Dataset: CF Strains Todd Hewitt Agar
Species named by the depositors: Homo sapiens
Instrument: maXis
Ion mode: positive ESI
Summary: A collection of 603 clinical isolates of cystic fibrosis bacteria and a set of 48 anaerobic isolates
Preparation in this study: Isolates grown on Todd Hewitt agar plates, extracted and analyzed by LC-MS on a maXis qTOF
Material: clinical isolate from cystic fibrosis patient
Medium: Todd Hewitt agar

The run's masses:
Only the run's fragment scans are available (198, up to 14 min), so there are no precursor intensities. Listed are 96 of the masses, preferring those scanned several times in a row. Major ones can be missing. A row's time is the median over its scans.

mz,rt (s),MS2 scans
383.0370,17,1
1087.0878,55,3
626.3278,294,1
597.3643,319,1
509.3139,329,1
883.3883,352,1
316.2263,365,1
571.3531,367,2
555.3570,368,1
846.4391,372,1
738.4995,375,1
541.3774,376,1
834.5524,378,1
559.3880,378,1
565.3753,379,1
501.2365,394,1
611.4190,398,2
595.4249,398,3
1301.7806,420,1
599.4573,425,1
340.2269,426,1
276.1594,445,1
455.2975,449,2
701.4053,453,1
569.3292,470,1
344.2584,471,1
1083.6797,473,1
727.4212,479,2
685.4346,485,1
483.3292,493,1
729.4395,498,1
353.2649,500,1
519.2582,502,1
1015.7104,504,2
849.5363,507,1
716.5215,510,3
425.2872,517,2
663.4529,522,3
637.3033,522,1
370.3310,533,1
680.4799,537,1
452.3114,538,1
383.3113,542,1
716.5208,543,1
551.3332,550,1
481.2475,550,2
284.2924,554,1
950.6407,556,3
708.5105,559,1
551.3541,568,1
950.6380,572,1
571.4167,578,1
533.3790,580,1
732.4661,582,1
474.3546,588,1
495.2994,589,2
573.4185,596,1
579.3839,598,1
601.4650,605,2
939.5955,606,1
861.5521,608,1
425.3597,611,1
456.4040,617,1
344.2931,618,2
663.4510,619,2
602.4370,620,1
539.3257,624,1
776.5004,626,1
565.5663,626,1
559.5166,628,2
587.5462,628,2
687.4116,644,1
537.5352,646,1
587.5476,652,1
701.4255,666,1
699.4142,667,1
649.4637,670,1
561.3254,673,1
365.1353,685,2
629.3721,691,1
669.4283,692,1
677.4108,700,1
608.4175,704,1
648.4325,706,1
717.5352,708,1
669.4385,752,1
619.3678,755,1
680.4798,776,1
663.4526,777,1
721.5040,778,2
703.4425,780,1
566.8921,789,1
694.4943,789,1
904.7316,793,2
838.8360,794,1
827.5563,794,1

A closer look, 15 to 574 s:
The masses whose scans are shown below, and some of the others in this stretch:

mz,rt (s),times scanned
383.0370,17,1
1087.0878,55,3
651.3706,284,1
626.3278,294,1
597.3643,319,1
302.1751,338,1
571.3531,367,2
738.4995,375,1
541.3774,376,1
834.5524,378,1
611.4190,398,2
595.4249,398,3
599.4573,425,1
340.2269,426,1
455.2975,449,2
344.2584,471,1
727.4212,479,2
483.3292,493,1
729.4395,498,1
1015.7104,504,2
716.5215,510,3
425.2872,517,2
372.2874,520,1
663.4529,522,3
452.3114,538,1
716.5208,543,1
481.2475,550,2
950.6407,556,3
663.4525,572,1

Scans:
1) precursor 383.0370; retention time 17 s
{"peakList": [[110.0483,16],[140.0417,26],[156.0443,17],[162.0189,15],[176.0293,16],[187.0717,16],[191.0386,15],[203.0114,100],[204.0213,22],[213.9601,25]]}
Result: Tentative formulas, best first: C15H15N2O6S2+ 0.23. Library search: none.

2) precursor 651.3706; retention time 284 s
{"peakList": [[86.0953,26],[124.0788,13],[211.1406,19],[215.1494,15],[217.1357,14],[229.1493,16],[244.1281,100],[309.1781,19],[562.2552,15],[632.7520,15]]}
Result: Low-mass fragments fit 86.0953 C5H12N+. Often a marker: 86.0953 (leucine or isoleucine immonium); isomers are possible. No formula scored well. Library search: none.

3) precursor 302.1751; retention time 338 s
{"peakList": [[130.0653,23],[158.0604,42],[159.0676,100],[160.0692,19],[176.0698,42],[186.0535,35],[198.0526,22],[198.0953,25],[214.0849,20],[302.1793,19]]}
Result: The ion is C18H24NO3+. Confidence 0.98.
Peak assignments: 214.0849 C13H12NO2+ (loss of C5H12O); 186.0535 C11H8NO2+ (loss of C7H16O); 176.0698 C10H10NO2+ (loss of C8H14O); 158.0604 C10H8NO+ (loss of C8H16O2); 130.0653 C9H8N+ (loss of C9H16O3)

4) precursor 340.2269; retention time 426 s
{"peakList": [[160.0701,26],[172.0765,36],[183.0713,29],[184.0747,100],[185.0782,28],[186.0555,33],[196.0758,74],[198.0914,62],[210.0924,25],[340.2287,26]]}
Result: Tentative formulas, best first: C22H30NO2+ 0.72. Top candidate: [M+H]+ of C22H29NO2. If C22H30NO2+: fragment formulas: 210.0924 C14H12NO+, 198.0914 C13H12NO+, 196.0758 C13H10NO+, 186.0555 C11H8NO2+, 184.0747 C12H10NO+, 172.0765 C11H10NO+. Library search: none.

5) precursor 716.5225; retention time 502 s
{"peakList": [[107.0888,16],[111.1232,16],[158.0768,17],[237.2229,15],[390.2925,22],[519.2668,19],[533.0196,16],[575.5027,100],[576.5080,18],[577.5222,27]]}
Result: [M+H]+ of PE 34:2, C39H74NO8P (rule-based lipid annotation).
Peak assignments: 575.5027 C37H67O4+ (loss of C2H8NO4P)

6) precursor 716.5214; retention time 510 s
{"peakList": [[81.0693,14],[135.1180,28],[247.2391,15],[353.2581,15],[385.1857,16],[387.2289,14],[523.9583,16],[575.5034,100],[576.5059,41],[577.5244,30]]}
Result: Level 3: PE 34:2 | C39H74NO8P | [M+H]+.
Peak assignments: 575.5034 C37H67O4+ (loss of C2H8NO4P); 247.2391 C18H31+; 81.0693 C6H9+

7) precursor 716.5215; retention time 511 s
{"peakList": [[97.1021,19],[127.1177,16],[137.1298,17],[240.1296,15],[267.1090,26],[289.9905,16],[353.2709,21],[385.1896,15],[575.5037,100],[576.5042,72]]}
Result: PE 34:2, C39H74NO8P, [M+H]+; phosphatidylethanolamine by its class-specific fragments.
Peak assignments: 575.5037 C37H67O4+ (loss of C2H8NO4P); 385.1896 C23H30O3P+; 97.1021 C7H13+

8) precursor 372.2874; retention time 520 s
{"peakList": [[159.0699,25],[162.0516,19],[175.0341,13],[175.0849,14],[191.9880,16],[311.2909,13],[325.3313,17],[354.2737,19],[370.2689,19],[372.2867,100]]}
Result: Losses from the precursor: H2O to 354.2737. No formula scored well. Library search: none.

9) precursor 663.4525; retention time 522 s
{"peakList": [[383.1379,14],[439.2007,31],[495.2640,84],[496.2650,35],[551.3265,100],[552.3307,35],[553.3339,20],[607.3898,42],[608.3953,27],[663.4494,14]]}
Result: [M+H]+ of C42H63O4P. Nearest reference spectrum Tris(2,4-di-tert-butylphenyl)phosphate, CC(C)(C)c1ccc(OP(=O)(Oc2ccc(C(C)(C)C)cc2C(C)(C)C)Oc2ccc(C(C)(C)C)cc2C(C)(C)C)c(C(C)(C)C)c1; the fit is partial, so an isomer is as likely. Class: Organic acids and derivatives > Organic phosphoric acids and derivatives.
Peak assignments: 663.4494 C42H64O4P+ (precursor); 607.3898 C38H56O4P+ (loss of C4H8); 551.3265 C34H48O4P+ (loss of C8H16); 495.2640 C30H40O4P+ (loss of C12H24); 439.2007 C26H32O4P+; 383.1379 C22H24O4P+

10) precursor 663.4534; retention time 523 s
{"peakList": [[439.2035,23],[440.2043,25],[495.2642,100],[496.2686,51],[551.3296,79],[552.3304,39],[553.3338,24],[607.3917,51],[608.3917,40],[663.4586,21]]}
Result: Tentative: Tris(2,4-di-tert-butylphenyl)phosphate (C42H63O4P, [M+H]+), O=P(Oc1ccc(C(C)(C)C)cc1C(C)(C)C)(Oc1ccc(C(C)(C)C)cc1C(C)(C)C)Oc1ccc(C(C)(C)C)cc1C(C)(C)C, or a close isomer. (Organic acids and derivatives > Organic phosphoric acids and derivatives).
Peak assignments: 663.4586 C42H64O4P+ (precursor); 607.3917 C38H56O4P+ (loss of C4H8); 551.3296 C34H48O4P+ (loss of C8H16); 495.2642 C30H40O4P+ (loss of C12H24); 439.2035 C26H32O4P+

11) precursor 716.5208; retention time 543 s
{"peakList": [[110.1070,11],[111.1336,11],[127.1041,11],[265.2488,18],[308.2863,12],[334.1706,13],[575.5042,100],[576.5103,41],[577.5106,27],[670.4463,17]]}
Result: [M+H]+ of PE 34:2, C39H74NO8P (rule-based lipid annotation). Sum composition; the individual chains are not resolved.
Peak assignments: 575.5042 C37H67O4+ (loss of C2H8NO4P)

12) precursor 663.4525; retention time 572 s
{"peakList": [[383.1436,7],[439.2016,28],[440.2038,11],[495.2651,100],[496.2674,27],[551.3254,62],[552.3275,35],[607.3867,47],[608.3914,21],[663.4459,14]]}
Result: Neutral formula C42H63O4P ([M+H]+); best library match Tris(2,4-di-tert-butylphenyl)phosphate, SMILES CC(C)(C)c1ccc(OP(=O)(Oc2ccc(C(C)(C)C)cc2C(C)(C)C)Oc2ccc(C(C)(C)C)cc2C(C)(C)C)c(C(C)(C)C)c1. (Organic acids and derivatives / Organic phosphoric acids and derivatives).
Peak assignments: 663.4459 C42H64O4P+ (precursor); 607.3867 C38H56O4P+ (loss of C4H8); 551.3254 C34H48O4P+ (loss of C8H16); 495.2651 C30H40O4P+ (loss of C12H24); 439.2016 C26H32O4P+

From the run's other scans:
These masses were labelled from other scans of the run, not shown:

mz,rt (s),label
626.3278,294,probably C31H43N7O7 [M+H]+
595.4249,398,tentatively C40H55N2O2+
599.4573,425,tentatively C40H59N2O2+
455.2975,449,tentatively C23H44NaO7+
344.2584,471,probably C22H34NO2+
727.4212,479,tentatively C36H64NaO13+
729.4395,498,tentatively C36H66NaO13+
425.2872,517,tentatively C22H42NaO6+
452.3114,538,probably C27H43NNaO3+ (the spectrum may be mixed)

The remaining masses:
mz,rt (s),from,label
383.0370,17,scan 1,unlabelled
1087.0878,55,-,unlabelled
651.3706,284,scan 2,unlabelled
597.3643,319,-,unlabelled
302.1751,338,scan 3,C18H24NO3+
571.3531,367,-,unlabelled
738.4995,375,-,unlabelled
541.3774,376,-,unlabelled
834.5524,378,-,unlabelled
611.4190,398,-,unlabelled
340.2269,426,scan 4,unlabelled
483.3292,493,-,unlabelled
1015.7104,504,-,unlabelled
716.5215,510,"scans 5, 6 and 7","PE 34:2, C39H74NO8P [M+H]+"
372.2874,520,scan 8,unlabelled
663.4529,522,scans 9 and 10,"tentatively Tris(2,4-di-tert-butylphenyl)phosphate or an isomer, C42H63O4P [M+H]+, usually a lab contaminant"
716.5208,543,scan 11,"PE 34:2, C39H74NO8P [M+H]+"
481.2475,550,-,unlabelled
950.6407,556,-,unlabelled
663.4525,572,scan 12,"putatively Tris(2,4-di-tert-butylphenyl)phosphate, C42H63O4P [M+H]+, usually a lab contaminant"